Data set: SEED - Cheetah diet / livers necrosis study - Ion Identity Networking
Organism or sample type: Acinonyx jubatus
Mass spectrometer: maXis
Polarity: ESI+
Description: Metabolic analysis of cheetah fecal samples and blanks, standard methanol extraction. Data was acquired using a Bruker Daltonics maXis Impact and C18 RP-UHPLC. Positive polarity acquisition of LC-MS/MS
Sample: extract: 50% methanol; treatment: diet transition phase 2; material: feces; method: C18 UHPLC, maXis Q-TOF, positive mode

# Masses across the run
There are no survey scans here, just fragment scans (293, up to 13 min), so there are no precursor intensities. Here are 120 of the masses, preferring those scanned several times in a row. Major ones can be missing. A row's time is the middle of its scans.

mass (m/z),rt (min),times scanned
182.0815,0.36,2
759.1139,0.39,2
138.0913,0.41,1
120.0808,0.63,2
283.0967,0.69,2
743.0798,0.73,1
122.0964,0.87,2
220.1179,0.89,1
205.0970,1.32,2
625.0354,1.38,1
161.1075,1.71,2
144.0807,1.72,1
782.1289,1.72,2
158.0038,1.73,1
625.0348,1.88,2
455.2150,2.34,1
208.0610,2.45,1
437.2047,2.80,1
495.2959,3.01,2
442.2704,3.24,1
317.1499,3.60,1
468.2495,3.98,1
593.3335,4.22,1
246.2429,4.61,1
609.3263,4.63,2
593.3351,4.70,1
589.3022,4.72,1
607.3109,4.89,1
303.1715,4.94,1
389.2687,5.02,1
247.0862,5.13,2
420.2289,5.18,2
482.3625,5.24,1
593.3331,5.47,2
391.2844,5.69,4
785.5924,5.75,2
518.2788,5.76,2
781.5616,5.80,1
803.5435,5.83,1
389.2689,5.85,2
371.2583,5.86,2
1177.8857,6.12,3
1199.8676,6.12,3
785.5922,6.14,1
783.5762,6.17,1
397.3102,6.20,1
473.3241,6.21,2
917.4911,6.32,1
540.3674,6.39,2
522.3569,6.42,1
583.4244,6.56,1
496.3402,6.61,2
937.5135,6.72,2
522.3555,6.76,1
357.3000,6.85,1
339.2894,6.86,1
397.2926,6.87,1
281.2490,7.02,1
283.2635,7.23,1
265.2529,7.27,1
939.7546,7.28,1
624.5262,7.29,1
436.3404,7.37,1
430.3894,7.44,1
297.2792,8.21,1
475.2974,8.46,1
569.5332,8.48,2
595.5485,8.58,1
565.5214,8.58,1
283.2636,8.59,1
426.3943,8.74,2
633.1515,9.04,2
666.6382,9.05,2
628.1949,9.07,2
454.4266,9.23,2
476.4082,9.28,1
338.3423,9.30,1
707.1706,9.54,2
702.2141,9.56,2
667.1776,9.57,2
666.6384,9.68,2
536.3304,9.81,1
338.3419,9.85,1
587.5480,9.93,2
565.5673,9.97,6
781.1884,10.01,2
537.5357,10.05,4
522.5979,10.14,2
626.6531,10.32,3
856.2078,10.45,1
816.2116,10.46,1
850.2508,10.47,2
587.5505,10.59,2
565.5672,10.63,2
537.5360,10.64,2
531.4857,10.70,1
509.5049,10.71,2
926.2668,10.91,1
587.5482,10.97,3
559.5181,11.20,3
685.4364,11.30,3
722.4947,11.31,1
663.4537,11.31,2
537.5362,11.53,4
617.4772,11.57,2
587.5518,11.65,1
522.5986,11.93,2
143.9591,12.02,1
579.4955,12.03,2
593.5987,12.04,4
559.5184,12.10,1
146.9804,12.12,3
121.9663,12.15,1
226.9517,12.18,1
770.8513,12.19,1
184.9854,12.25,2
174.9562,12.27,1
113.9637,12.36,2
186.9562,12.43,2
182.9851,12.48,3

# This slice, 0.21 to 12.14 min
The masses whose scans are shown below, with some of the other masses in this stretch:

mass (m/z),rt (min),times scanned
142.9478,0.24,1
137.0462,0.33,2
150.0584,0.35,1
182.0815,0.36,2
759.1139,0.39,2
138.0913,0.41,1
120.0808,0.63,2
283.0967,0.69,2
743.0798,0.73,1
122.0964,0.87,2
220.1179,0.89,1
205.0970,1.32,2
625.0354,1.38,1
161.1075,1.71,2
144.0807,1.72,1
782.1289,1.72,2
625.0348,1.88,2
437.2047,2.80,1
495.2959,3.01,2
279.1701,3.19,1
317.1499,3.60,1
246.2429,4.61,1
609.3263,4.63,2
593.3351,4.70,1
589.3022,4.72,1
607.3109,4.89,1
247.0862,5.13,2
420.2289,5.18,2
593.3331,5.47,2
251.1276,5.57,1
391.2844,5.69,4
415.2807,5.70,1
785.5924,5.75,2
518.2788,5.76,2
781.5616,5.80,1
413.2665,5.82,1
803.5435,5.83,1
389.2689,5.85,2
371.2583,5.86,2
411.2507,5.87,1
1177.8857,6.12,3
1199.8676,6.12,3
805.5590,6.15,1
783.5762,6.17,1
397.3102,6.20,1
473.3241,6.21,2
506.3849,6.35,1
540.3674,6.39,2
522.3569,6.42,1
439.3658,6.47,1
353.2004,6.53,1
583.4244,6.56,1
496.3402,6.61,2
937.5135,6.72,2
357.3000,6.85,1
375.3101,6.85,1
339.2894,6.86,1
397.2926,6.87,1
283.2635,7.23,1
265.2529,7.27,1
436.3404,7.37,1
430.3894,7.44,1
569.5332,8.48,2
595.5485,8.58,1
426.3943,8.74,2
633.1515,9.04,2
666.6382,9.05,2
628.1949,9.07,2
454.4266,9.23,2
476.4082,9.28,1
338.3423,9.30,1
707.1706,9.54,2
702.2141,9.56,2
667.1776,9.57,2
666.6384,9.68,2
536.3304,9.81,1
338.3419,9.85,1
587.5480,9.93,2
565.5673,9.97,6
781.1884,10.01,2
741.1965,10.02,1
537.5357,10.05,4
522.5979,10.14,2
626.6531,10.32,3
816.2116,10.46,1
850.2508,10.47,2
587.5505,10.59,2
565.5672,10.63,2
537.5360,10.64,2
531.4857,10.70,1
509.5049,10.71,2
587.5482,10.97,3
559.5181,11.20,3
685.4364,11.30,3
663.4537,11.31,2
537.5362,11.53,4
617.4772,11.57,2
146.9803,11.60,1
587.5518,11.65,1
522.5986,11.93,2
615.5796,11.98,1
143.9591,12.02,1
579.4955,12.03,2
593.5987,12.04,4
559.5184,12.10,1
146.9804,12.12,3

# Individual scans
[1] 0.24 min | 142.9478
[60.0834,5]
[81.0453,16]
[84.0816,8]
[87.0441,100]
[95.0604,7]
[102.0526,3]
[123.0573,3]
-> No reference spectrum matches. Formula: undetermined.

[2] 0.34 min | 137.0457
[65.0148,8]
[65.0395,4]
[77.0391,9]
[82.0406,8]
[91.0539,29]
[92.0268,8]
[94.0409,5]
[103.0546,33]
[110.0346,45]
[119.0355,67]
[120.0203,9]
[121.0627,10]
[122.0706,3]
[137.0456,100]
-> Likely Hypoxanthine, Oc1ncnc2nc[nH]c12 (C5H4N4O, [M+H]+). Estimated probability 0.81.
Peak formulas, by exact mass: 82.0406: C3H4N3+ (C2HNO lost); 94.0409: C4H4N3+ (HNCO lost); 110.0346: C4H4N3O+ (HCN lost); 119.0355: C5H3N4+ (H2O lost); 137.0456: C5H5N4O+ precursor
Chance of each structure for C5H4N4O [M+H]+: 0.81 Hypoxanthine, Oc1ncnc2nc[nH]c12; 0.05 Allopurinol, Oc1ncnc2n[nH]cc12; 0.14 not listed

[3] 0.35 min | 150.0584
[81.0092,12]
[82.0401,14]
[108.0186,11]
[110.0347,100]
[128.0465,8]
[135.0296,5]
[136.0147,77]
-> Best ion formula, uncertain: C5H12NO2S+. Much of the strong signal is not assigned to this ion.

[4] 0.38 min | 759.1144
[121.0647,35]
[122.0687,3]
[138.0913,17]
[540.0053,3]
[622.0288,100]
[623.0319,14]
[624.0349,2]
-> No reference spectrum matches. Formula: undetermined. By mass alone: 138.0913 C8H12NO+, 121.0647 C8H9O+.

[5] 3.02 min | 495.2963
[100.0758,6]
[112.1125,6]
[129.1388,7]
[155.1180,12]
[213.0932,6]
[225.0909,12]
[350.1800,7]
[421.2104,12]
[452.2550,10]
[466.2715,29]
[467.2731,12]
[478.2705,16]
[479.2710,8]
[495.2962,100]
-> Likely formula C28H38N4O4 ([M+H]+, ion C28H39N4O4+). Estimated probability 0.75. Class: Macrolactams.
Peak formulas, by exact mass: 100.0758: C5H10NO+; 112.1125: C7H14N+; 129.1388: C7H17N2+; 155.1180: C8H15N2O+; 225.0909: C15H13O2+; 452.2550: C26H34N3O4+ (C2H5N lost); 466.2715: C27H36N3O4+ (CH3N lost); 478.2705: C28H36N3O4+ (NH3 lost); 495.2962: C28H39N4O4+ precursor
Chance of each structure for C28H38N4O4 [M+H]+: 0.17 O=C1CC2NCCCNCCCCN(CCCN1)C(=O)CCc1ccc(O)c(c1)Oc1ccc2cc1 (in silico); 0.83 not listed

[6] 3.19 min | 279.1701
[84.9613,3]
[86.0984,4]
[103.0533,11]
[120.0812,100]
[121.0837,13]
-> Likely formula C15H22N2O3 ([M+H]+, ion C15H23N2O3+). Estimated probability 0.90. Class: Carboxylic acids and derivatives. This scan alone may not settle the call.
Peak formulas, by exact mass: 103.0533: C8H7+ (C7H16N2O3 lost); 120.0812: C8H10N+ (C7H13NO3 lost)
Chance of each structure for C15H22N2O3 [M+H]+: 0.11 H-Phe-Leu-OH, CC(C)CC(NC(=O)C(N)Cc1ccccc1)C(=O)O; 0.04 H-Ile-Phe, CCC(C)C(N)C(=O)NC(Cc1ccccc1)C(=O)O; 0.04 Phenylalanylisoleucine, CCC(C)C(NC(=O)C(N)Cc1ccccc1)C(=O)O; 0.81 not listed

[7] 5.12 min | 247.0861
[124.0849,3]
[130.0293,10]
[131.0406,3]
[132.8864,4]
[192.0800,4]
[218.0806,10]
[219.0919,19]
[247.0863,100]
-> Best ion formula, uncertain: C16H11N2O+. Estimated probability 0.71.
Peak formulas, by exact mass: 192.0800: C14H10N+ (C2HNO lost); 219.0919: C15H11N2+ (CO lost); 247.0863: C16H11N2O+ precursor

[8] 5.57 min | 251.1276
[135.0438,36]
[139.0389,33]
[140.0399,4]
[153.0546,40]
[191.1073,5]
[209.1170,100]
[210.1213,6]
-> Likely formula C14H18O4 ([M+H]+, ion C14H19O4+). Estimated probability 0.79.
Peak formulas, by exact mass: 135.0438: C8H7O2+ (C6H12O2 lost); 139.0389: C7H7O3+ (C7H12O lost); 153.0546: C8H9O3+ (C6H10O lost); 191.1073: C12H15O2+ (C2H4O2 lost); 209.1170: C12H17O3+ (C2H2O lost)

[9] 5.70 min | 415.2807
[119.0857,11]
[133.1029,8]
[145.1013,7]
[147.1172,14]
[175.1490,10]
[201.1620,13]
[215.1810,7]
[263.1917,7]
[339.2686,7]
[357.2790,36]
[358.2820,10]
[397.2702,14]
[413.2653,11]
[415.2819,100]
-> [M+Na]+ of C24H40O4; a weak lead is Deoxycholic acid, CC(CCC(=O)O)C1CCC2C3CCC4CC(O)CCC4(C)C3CC(O)C12C or something close to it. Estimated probability 0.58.
Peak formulas, by exact mass: 119.0857: C9H11+; 145.1013: C11H13+; 147.1172: C11H15+; 175.1490: C13H19+; 339.2686: C24H35O+; 357.2790: C24H37O2+; 397.2702: C24H38NaO3+ (H2O lost); 415.2819: C24H40NaO4+ precursor
Chance of each structure for C24H40O4 [M+Na]+: 0.22 Deoxycholic acid, CC(CCC(=O)O)C1CCC2C3CCC4CC(O)CCC4(C)C3CC(O)C12C; 0.10 CC(CCC(=O)O)C1CC(O)C2C3CCC4CC(O)CCC4(C)C3CCC12C; 0.09 Isodeoxycholic acid, CC(CCC(=O)O)C1CCC2C3C(O)CC4CCCCC4(C)C3CC(O)C12C; 0.07 11beta,12beta-Dihydroxy-5beta-cholan-24-oic Acid, CC(CCC(=O)O)C1CCC2C3CCC4CCCCC4(C)C3C(O)C(O)C12C; 0.07 1beta,3alpha-Dihydroxy-5beta-cholan-24-oic Acid, CC(CCC(=O)O)C1CCC2C3CCC4CC(O)CC(O)C4(C)C3CCC12C; 0.45 not listed

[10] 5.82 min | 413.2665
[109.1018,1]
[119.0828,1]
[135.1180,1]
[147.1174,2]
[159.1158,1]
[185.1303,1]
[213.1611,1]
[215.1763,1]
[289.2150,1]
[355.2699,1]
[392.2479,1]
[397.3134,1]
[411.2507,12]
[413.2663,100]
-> Composition C24H38NaO4+; not identified further. This scan alone may not settle the call.

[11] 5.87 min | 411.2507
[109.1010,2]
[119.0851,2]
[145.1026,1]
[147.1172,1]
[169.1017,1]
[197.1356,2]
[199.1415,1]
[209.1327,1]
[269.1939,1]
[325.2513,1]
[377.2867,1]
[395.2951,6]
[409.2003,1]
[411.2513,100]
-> Composition C24H36NaO4+; not identified further. This scan alone may not settle the call.

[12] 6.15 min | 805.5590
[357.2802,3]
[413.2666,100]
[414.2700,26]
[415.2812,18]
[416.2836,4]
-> [M+Na]+ of C48H78O8; a weak lead is CC(CCC(=O)O)C1CCC2C3C(O)CC4CC(OC(=O)CCC(C)C5CCC6C7C(O)CC8CC(O)CCC8(C)C7CC(O)C56C)CCC4(C)C3CCC12C or something close to it. Another ion of the same compound would help confirm this. Estimated probability 0.51.
Peak formulas, by exact mass: 413.2666: C24H38NaO4+; 415.2812: C24H40NaO4+

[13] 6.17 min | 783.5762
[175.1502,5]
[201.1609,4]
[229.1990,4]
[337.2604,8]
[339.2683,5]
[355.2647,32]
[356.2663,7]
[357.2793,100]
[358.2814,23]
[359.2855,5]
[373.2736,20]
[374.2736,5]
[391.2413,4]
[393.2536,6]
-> Elutes with scan 12, and together they fit one molecule, C48H78O8, as [M+Na]+ there and [M+H]+ here. [M+H]+ of C48H78O8; a weak lead is CC(CCC(=O)O)C1CCC2C3C(O)CC4CC(OC(=O)CCC(C)C5CCC6C7C(O)CC8CC(O)CCC8(C)C7CC(O)C56C)CCC4(C)C3CCC12C or something close to it. This scan alone may not settle the call. Estimated probability 0.51.
Peak formulas, by exact mass: 339.2683: C24H35O+; 357.2793: C24H37O2+; 373.2736: C24H37O3+; 391.2413: C30H31+
Chance of each structure for C48H78O8 [M+H]+: 0.31 CC(CCC(=O)O)C1CCC2C3C(O)CC4CC(OC(=O)CCC(C)C5CCC6C7C(O)CC8CC(O)CCC8(C)C7CC(O)C56C)CCC4(C)C3CCC12C; 0.08 CC(CCC(=O)OC1CCC2(C)C(C1)CC(O)C1C2CC(O)C2(C)C(C(C)CCC(=O)O)CCC12)C1CCC2C3CCC4CC(O)CCC4(C)C3CC(O)C12C; 0.05 CC(CCC(=O)OC1CCC2(C)C(C1)CC(O)C1C2CC(O)C2(C)C(C(C)CCC(=O)O)CCC12)C1CCC2C3C(O)CC4CC(O)CCC4(C)C3CCC12C; 0.56 not listed

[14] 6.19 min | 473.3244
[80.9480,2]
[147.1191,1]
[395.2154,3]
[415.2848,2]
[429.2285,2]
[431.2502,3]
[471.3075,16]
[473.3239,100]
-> Composition C27H46NaO5+; not identified further. This scan alone may not settle the call.

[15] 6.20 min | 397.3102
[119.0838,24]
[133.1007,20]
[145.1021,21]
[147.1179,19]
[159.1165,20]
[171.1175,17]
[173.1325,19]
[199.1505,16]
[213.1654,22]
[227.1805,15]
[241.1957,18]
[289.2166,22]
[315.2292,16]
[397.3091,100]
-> Composition C27H41O2+; not identified further. This scan alone may not settle the call.

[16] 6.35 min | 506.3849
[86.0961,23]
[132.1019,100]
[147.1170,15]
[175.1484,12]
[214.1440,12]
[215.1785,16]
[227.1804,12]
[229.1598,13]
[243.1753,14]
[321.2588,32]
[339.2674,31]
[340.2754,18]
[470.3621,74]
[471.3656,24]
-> [M+H]+ of C30H51NO5; probably leucinodeoxycholic acid, CC(C)CC(NC(=O)CCC(C)C1CCC2C3CCC4CC(O)CCC4(C)C3CC(O)C12C)C(=O)O or a near isomer. Estimated probability 0.74. Class: Steroids and steroid derivatives.
Peak formulas, by exact mass: 86.0961: C5H12N+; 132.1019: C6H14NO2+; 147.1170: C11H15+; 175.1484: C13H19+; 214.1440: C11H20NO3+; 215.1785: C16H23+; 227.1804: C17H23+; 243.1753: C17H23O+; 340.2754: C24H36O+•; 470.3621: C30H48NO3+ (2 H2O lost)

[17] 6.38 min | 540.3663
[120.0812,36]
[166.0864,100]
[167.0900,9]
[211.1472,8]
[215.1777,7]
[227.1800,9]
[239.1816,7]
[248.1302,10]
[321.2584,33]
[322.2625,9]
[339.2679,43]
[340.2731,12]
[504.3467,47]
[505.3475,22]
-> Likely Phe-DCA, CC(CCC(=O)NC(Cc1ccccc1)C(=O)O)C1CCC2C3CCC4CC(O)CCC4(C)C3CC(O)C12C (C33H49NO5, [M+H]+). Estimated probability 0.72. Class: Steroids and steroid derivatives.
Peak formulas, by exact mass: 120.0812: C8H10N+ phenylalanine immonium; 166.0864: C9H12NO2+ (piece *NC(Cc1ccccc1)C(=O)O); 211.1472: C16H19+; 227.1800: C17H23+; 321.2584: C24H33+; 339.2679: C24H35O+; 504.3467: C33H46NO3+ (2 H2O lost)
Chance of each structure for C33H49NO5 [M+H]+: 0.72 Phe-DCA, CC(CCC(=O)NC(Cc1ccccc1)C(=O)O)C1CCC2C3CCC4CC(O)CCC4(C)C3CC(O)C12C; 0.04 Phenylalanine conjugated chenodeoxycholic acid, CC(CCC(=O)NC(Cc1ccccc1)C(=O)O)C1CCC2C3C(O)CC4CC(O)CCC4(C)C3CCC12C; 0.24 not listed

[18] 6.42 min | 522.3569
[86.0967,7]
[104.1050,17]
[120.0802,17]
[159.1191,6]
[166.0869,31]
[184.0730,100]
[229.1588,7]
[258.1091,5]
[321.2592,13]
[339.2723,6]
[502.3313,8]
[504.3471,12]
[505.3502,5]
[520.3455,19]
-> Composition C26H53NO7P+; not identified further. Estimated probability 0.96. Class: Glycerophospholipids. This scan alone may not settle the call.
Peak formulas, by exact mass: 86.0967: C5H12N+; 120.0802: C8H10N+; 166.0869: C9H12NO2+; 184.0730: C5H15NO4P+; 229.1588: C16H21O+; 258.1091: C8H21NO6P+

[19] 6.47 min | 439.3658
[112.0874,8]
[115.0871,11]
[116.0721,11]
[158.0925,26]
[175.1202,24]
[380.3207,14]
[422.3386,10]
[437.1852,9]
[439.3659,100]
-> A weak lead: FA 18:1 amide of arginine, C24H46N4O3, [M+H]+. Estimated probability 0.50.
Peak formulas, by exact mass: 112.0874: C5H10N3+; 115.0871: C5H11N2O+; 158.0925: C6H12N3O2+; 422.3386: C24H44N3O3+ (NH3 lost); 439.3659: C24H47N4O3+ precursor

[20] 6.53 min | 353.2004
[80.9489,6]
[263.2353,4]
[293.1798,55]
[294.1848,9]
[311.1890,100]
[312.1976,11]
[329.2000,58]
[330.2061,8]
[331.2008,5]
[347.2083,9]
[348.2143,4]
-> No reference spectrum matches. Ranked ion formulas (unconfirmed): C17H29N4O2S+, score 0.29. Precursor loses C2H2O to 311.1890, C2H4O2 to 293.1798.

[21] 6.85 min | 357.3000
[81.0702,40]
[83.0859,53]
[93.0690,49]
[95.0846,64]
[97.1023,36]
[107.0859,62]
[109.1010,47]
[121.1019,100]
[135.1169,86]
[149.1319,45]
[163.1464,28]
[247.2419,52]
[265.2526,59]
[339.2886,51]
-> [M+H]+ of MG 18:1, C21H40O4; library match, given at the level the spectrum supports. The chain is known only by its carbons and double bonds.
Peak formulas, by exact mass: 81.0702: C6H9+; 83.0859: C6H11+; 93.0690: C7H9+; 95.0846: C7H11+; 107.0859: C8H11+; 109.1010: C8H13+; 121.1019: C9H13+; 135.1169: C10H15+; 149.1319: C11H17+; 247.2419: C18H31+; 265.2526: C18H33O+ (C3H8O3 lost); 339.2886: C21H39O3+ (H2O lost)

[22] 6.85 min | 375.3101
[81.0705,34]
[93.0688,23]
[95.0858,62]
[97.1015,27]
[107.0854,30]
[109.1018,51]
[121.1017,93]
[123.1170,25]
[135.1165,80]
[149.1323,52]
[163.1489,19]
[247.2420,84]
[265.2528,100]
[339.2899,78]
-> Likely the lipid MG 18:0;O (C21H42O5, [M+H]+). Estimated probability 0.85.
Peak formulas, by exact mass: 81.0705: C6H9+; 95.0858: C7H11+; 97.1015: C7H13+; 107.0854: C8H11+; 109.1018: C8H13+; 121.1017: C9H13+; 123.1170: C9H15+; 135.1165: C10H15+; 149.1323: C11H17+; 163.1489: C12H19+; 247.2420: C18H31+; 265.2528: C18H33O+; 339.2899: C21H39O3+ (2 H2O lost)

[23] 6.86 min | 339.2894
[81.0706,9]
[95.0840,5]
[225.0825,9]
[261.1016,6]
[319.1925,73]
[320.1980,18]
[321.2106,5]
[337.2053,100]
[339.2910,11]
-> Comes out with scan 21, and together they fit one molecule, C21H40O4, as [M+H]+ there and [M+H-H2O]+ here. The ion is then C21H39O3+.

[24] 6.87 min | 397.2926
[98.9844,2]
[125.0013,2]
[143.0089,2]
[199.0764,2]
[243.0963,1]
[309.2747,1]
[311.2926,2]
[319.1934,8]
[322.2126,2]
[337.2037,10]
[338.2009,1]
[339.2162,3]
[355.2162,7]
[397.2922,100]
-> Comes out with scan 22, and the two masses fit one molecule, C21H42O5, as [M+H]+ there and [M+Na]+ here. That would make the ion C21H42NaO5+.

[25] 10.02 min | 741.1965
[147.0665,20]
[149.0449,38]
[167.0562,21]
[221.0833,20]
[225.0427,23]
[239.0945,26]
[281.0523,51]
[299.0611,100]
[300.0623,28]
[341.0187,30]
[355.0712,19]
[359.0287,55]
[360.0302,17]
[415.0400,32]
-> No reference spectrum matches. Formula: undetermined. By mass alone: 167.0562 C6H7N4O2+, 147.0665 C7H7N4+.

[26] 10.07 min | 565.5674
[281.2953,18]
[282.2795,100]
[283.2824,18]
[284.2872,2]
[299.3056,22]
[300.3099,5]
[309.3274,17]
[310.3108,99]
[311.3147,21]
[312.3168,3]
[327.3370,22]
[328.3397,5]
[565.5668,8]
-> [M+H]+ of C36H72N2O2; probably N-[2-(hexadecanoylamino)ethyl]octadecanamide, CCCCCCCCCCCCCCCCCC(=O)NCCNC(=O)CCCCCCCCCCCCCCC or a near isomer. Estimated probability 0.73. Class: Fatty Acyls.
Peak formulas, by exact mass: 281.2953: C18H37N2+; 282.2795: C18H36NO+; 299.3056: C18H39N2O+; 309.3274: C20H41N2+; 310.3108: C20H40NO+; 327.3370: C20H43N2O+; 565.5668: C36H73N2O2+ precursor

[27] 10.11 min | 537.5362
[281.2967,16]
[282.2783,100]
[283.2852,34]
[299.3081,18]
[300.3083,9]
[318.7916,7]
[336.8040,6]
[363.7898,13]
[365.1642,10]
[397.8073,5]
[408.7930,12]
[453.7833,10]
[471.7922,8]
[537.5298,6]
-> [M+H]+ of C34H68N2O2; a weak lead is N-[2-(hexadecanoylamino)ethyl]hexadecanamide, CCCCCCCCCCCCCCCC(=O)NCCNC(=O)CCCCCCCCCCCCCCC or something close to it.

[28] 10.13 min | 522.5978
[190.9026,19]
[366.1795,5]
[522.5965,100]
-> Best ion formula, uncertain: C36H76N+. This scan alone may not settle the call.

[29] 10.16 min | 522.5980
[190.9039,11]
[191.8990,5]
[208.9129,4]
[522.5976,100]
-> Reads as inorganic or metal-containing ion. Estimated probability 0.80.

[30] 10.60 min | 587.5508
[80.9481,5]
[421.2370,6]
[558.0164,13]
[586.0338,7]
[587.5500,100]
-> Composition C36H72N2NaO2+; not identified further. Another ion of the same compound would help confirm this.

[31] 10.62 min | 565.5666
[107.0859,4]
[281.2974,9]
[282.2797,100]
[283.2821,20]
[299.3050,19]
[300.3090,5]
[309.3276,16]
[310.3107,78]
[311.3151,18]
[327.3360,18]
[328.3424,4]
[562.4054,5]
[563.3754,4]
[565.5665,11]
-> [M+H]+ of C36H72N2O2; probably N-[2-(hexadecanoylamino)ethyl]octadecanamide, CCCCCCCCCCCCCCCCCC(=O)NCCNC(=O)CCCCCCCCCCCCCCC or a near isomer. Estimated probability 0.73. Class: Fatty Acyls.
Peak formulas, by exact mass: 282.2797: C18H36NO+; 299.3050: C18H39N2O+; 309.3276: C20H41N2+; 310.3107: C20H40NO+; 327.3360: C20H43N2O+; 565.5665: C36H73N2O2+ precursor

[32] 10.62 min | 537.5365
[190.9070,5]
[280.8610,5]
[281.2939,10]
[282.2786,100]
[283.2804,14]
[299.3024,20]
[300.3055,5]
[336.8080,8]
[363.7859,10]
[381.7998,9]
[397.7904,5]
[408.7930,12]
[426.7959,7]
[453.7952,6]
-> [M+H]+ of C34H68N2O2; a weak lead is N-[2-(hexadecanoylamino)ethyl]hexadecanamide, CCCCCCCCCCCCCCCC(=O)NCCNC(=O)CCCCCCCCCCCCCCC or something close to it. Estimated probability 0.63. Class: Fatty Acyls.
Peak formulas, by exact mass: 282.2786: C18H36NO+

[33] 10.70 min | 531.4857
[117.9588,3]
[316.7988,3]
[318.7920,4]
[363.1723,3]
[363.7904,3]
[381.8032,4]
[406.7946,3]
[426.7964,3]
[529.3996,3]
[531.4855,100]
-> Composition C32H64N2NaO2+; not identified further. Another ion of the same compound would help confirm this.

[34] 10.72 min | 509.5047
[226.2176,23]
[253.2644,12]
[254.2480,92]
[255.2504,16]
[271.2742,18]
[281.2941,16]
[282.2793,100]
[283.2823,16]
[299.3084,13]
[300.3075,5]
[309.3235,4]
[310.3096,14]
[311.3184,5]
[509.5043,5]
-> [M+H]+ of C32H64N2O2; a weak lead is N-[2-(tetradecanoylamino)ethyl]hexadecanamide, CCCCCCCCCCCCCCCC(=O)NCCNC(=O)CCCCCCCCCCCCC or something close to it. Estimated probability 0.50. Class: Fatty Acyls.
Peak formulas, by exact mass: 253.2644: C16H33N2+; 254.2480: C16H32NO+; 271.2742: C16H35N2O+; 281.2941: C18H37N2+; 282.2793: C18H36NO+; 310.3096: C20H40NO+ (C12H25NO lost); 509.5043: C32H65N2O2+ precursor

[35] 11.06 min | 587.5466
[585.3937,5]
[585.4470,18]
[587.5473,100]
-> Best ion formula, uncertain: C36H72N2NaO2+. Another ion of the same compound would help confirm this.

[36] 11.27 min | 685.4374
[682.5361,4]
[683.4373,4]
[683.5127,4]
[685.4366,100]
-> Composition C42H63NaO4P+; not identified further. Another ion of the same compound would help confirm this.

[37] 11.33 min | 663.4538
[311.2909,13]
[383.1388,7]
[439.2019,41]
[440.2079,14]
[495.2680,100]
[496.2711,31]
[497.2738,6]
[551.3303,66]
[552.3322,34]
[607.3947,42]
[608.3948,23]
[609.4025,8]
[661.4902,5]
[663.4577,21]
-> C42H63O4P, seen as [M+H]+. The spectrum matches Tris(2,4-di-tert-butylphenyl)phosphate, CC(C)(C)c1ccc(OP(=O)(Oc2ccc(C(C)(C)C)cc2C(C)(C)C)Oc2ccc(C(C)(C)C)cc2C(C)(C)C)c(C(C)(C)C)c1 (MSI level 2). Class: Organic acids and derivatives / Organic phosphoric acids and derivatives.
Peak formulas, by exact mass: 439.2019: C26H32O4P+; 551.3303: C34H48O4P+ (C8H16 lost); 663.4577: C42H64O4P+ precursor

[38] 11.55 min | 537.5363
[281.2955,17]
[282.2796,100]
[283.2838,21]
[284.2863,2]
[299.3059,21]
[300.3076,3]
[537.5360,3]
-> [M+H]+ of C34H68N2O2; a weak lead is N-[2-(hexadecanoylamino)ethyl]hexadecanamide, CCCCCCCCCCCCCCCC(=O)NCCNC(=O)CCCCCCCCCCCCCCC or something close to it. Estimated probability 0.68. Class: Fatty Acyls.
Peak formulas, by exact mass: 281.2955: C18H37N2+; 282.2796: C18H36NO+; 299.3059: C18H39N2O+; 537.5360: C34H69N2O2+ precursor

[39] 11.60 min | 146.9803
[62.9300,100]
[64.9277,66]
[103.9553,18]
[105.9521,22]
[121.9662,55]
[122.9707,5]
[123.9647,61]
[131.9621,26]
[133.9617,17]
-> Reads as inorganic or metal-containing ion. Estimated probability 0.80.

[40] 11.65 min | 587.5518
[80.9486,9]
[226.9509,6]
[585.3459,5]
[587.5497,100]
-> Reads as inorganic or metal-containing ion. This scan alone may not settle the call. Estimated probability 0.78.

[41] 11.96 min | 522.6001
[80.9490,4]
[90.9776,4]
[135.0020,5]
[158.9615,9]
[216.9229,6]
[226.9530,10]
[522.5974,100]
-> Reads as inorganic or metal-containing ion. Estimated probability 0.80.

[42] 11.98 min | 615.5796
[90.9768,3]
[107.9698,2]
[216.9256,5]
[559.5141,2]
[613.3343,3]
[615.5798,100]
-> Composition C38H76N2NaO2+; not identified further. Another ion of the same compound would help confirm this.

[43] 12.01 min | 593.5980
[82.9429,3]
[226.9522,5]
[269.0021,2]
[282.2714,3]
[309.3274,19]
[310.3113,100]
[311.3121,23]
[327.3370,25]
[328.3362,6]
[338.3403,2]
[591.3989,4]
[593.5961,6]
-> [M+H]+ of C38H76N2O2; probably CCCCCCCCCCCCCCCCCC(=O)NCCNC(=O)CCCCCCCCCCCCCCCCC or a near isomer. Estimated probability 0.75. Class: Fatty Acyls.
Peak formulas, by exact mass: 309.3274: C20H41N2+; 310.3113: C20H40NO+; 327.3370: C20H43N2O+; 593.5961: C38H77N2O2+ precursor

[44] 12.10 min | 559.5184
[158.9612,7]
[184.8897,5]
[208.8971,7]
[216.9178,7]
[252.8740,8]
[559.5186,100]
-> Reads as inorganic or metal-containing ion. Estimated probability 0.65.

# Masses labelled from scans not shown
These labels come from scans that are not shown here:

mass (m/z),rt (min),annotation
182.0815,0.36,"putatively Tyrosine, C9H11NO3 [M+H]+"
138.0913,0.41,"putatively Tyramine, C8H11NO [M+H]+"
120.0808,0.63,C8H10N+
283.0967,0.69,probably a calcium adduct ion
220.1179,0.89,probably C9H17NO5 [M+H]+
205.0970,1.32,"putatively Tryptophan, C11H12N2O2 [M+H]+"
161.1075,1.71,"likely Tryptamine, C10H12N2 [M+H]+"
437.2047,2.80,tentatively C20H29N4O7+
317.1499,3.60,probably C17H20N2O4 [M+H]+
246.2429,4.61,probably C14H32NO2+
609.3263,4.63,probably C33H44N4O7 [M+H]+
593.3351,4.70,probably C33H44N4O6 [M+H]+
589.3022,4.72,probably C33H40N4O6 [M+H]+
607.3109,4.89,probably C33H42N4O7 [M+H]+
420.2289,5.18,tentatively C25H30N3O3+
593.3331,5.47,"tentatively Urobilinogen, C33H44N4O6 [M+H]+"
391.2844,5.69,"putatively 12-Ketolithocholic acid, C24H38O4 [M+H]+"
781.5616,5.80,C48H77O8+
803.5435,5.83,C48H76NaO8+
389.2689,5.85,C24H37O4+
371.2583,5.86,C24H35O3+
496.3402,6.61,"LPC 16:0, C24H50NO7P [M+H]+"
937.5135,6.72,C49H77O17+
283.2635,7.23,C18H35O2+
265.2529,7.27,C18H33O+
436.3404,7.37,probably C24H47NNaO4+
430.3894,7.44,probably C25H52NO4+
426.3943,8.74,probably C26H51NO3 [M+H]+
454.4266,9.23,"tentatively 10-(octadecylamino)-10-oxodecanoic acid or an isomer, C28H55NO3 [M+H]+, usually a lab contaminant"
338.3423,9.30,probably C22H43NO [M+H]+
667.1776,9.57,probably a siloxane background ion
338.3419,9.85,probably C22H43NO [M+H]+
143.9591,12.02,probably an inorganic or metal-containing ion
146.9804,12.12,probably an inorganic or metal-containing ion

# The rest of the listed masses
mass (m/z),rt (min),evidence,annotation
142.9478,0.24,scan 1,not assigned
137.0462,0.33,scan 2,"likely Hypoxanthine, C5H4N4O [M+H]+"
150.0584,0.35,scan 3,tentatively C5H12NO2S+ (the spectrum may be mixed)
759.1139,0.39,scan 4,not assigned
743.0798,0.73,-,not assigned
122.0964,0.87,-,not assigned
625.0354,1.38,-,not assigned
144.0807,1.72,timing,probably [M+H-NH3]+ of the molecule that gives 161.1075 (likely Tryptamine)
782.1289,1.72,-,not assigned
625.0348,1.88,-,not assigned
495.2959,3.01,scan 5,probably C28H38N4O4 [M+H]+
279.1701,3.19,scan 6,probably C15H22N2O3 [M+H]+
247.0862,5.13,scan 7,tentatively C16H11N2O+
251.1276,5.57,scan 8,probably C14H18O4 [M+H]+
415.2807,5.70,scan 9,"tentatively Deoxycholic acid or an isomer, C24H40O4 [M+Na]+"
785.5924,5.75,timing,probably [2M+H]+ of the molecule that gives 415.2807 (tentatively Deoxycholic acid or an isomer)
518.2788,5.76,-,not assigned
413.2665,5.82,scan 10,probably C24H38NaO4+
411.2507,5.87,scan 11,probably C24H36NaO4+
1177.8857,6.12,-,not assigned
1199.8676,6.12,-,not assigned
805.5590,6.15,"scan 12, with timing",probably [M+Na]+ of the molecule that gives 783.5762 (C48H78O8)
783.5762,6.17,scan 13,"tentatively CC(CCC(=O)O)C1CCC2C3C(O)CC4CC(OC(=O)CCC(C)C5CCC6C7C(O)CC8CC(O)CCC8(C)C7CC(O)C56C)CCC4(C)C3CCC12C or an isomer, C48H78O8 [M+H]+"
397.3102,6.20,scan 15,probably C27H41O2+
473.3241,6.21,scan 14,probably C27H46NaO5+
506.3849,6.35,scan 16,"likely leucinodeoxycholic acid or an isomer, C30H51NO5 [M+H]+"
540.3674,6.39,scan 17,"likely Phe-DCA, C33H49NO5 [M+H]+"
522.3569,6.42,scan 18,probably C26H53NO7P+
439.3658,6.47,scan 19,"tentatively FA 18:1 amide of arginine, C24H46N4O3 [M+H]+"
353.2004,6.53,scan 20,not assigned
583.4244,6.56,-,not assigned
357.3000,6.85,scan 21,"putatively MG 18:1, C21H40O4 [M+H]+"
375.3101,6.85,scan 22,"likely MG 18:0;O, C21H42O5 [M+H]+"
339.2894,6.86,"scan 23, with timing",probably [M+H-H2O]+ of the molecule that gives 357.3000 (putatively MG 18:1)
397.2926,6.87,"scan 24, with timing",probably [M+Na]+ of the molecule that gives 375.3101 (likely MG 18:0;O)
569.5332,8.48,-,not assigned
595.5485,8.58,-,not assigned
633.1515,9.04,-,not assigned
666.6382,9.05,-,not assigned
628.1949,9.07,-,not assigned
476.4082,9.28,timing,"probably [M+Na]+ of the molecule that gives 454.4266 (tentatively 10-(octadecylamino)-10-oxodecanoic acid or an isomer), usually a lab contaminant"
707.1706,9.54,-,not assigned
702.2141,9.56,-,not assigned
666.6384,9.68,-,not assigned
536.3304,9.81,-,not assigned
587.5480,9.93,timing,"probably [M+Na]+ of the molecule that gives 565.5673 (likely N-[2-(hexadecanoylamino)ethyl]octadecanamide or an isomer), usually a lab contaminant"
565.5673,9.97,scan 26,"likely N-[2-(hexadecanoylamino)ethyl]octadecanamide or an isomer, C36H72N2O2 [M+H]+, usually a lab contaminant"
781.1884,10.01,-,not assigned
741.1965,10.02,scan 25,not assigned
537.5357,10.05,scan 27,"tentatively N-[2-(hexadecanoylamino)ethyl]hexadecanamide or an isomer, C34H68N2O2 [M+H]+, usually a lab contaminant"
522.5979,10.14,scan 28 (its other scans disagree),tentatively C36H76N+
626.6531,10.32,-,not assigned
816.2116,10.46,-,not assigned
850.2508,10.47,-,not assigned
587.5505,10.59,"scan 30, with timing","probably [M+Na]+ of the molecule that gives 565.5672 (likely N-[2-(hexadecanoylamino)ethyl]octadecanamide or an isomer), usually a lab contaminant"
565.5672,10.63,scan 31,"likely N-[2-(hexadecanoylamino)ethyl]octadecanamide or an isomer, C36H72N2O2 [M+H]+, usually a lab contaminant"
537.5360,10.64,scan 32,"tentatively N-[2-(hexadecanoylamino)ethyl]hexadecanamide or an isomer, C34H68N2O2 [M+H]+, usually a lab contaminant"
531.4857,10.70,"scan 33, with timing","probably [M+Na]+ of the molecule that gives 509.5049 (C32H64N2O2), usually a lab contaminant"
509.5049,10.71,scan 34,"tentatively N-[2-(tetradecanoylamino)ethyl]hexadecanamide or an isomer, C32H64N2O2 [M+H]+, usually a lab contaminant"
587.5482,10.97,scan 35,tentatively C36H72N2NaO2+
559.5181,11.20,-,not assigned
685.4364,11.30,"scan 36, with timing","probably [M+Na]+ of the molecule that gives 663.4537 (putatively Tris(2,4-di-tert-butylphenyl)phosphate), usually a lab contaminant"
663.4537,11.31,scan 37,"putatively Tris(2,4-di-tert-butylphenyl)phosphate, C42H63O4P [M+H]+, usually a lab contaminant"
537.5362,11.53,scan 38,"tentatively N-[2-(hexadecanoylamino)ethyl]hexadecanamide or an isomer, C34H68N2O2 [M+H]+, usually a lab contaminant"
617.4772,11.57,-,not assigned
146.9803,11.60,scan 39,probably an inorganic or metal-containing ion
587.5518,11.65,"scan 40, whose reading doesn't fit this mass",not assigned
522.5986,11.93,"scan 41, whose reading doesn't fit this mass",not assigned
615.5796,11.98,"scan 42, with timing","probably [M+Na]+ of the molecule that gives 593.5987 (C38H76N2O2), usually a lab contaminant"
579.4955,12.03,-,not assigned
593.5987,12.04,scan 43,"likely CCCCCCCCCCCCCCCCCC(=O)NCCNC(=O)CCCCCCCCCCCCCCCCC or an isomer, C38H76N2O2 [M+H]+, usually a lab contaminant"
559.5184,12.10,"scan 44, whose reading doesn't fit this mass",not assigned

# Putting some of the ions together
- At 1.71 min, 2 masses probably come from one molecule, likely Tryptamine (C10H12N2): 161.1075 [M+H]+ and 144.0807 [M+H-NH3]+.
- At 5.70 min, 2 masses probably come from one molecule, tentatively Deoxycholic acid or an isomer (C24H40O4): 415.2807 [M+Na]+ and 785.5924 [2M+H]+.
- At 6.17 min, 2 masses probably come from one molecule, tentatively CC(CCC(=O)O)C1CCC2C3C(O)CC4CC(OC(=O)CCC(C)C5CCC6C7C(O)CC8CC(O)CCC8(C)C7CC(O)C56C)CCC4(C)C3CCC12C or an isomer (C48H78O8): 783.5762 [M+H]+ and 805.5590 [M+Na]+.
- At 6.85 min, 2 masses probably come from one molecule, putatively MG 18:1 (C21H40O4): 357.3000 [M+H]+ and 339.2894 [M+H-H2O]+.
- At 6.85 min, 2 masses probably come from one molecule, likely MG 18:0;O (C21H42O5): 375.3101 [M+H]+ and 397.2926 [M+Na]+.
- At 9.23 min, 2 masses probably come from one molecule, tentatively 10-(octadecylamino)-10-oxodecanoic acid or an isomer (C28H55NO3), usually a lab contaminant: 454.4266 [M+H]+ and 476.4082 [M+Na]+.
- At 9.97 min, 2 masses probably come from one molecule, likely N-[2-(hexadecanoylamino)ethyl]octadecanamide or an isomer (C36H72N2O2), usually a lab contaminant: 565.5673 [M+H]+ and 587.5480 [M+Na]+.
- At 10.63 min, 2 masses probably come from one molecule, likely N-[2-(hexadecanoylamino)ethyl]octadecanamide or an isomer (C36H72N2O2), usually a lab contaminant: 565.5672 [M+H]+ and 587.5505 [M+Na]+.
- At 10.71 min, 2 masses probably come from one molecule, tentatively N-[2-(tetradecanoylamino)ethyl]hexadecanamide or an isomer (C32H64N2O2), usually a lab contaminant: 509.5049 [M+H]+ and 531.4857 [M+Na]+.
- At 11.31 min, 2 masses probably come from one molecule, putatively Tris(2,4-di-tert-butylphenyl)phosphate (C42H63O4P), usually a lab contaminant: 663.4537 [M+H]+ and 685.4364 [M+Na]+.
- At 12.04 min, 2 masses probably come from one molecule, likely CCCCCCCCCCCCCCCCCC(=O)NCCNC(=O)CCCCCCCCCCCCCCCCC or an isomer (C38H76N2O2), usually a lab contaminant: 593.5987 [M+H]+ and 615.5796 [M+Na]+.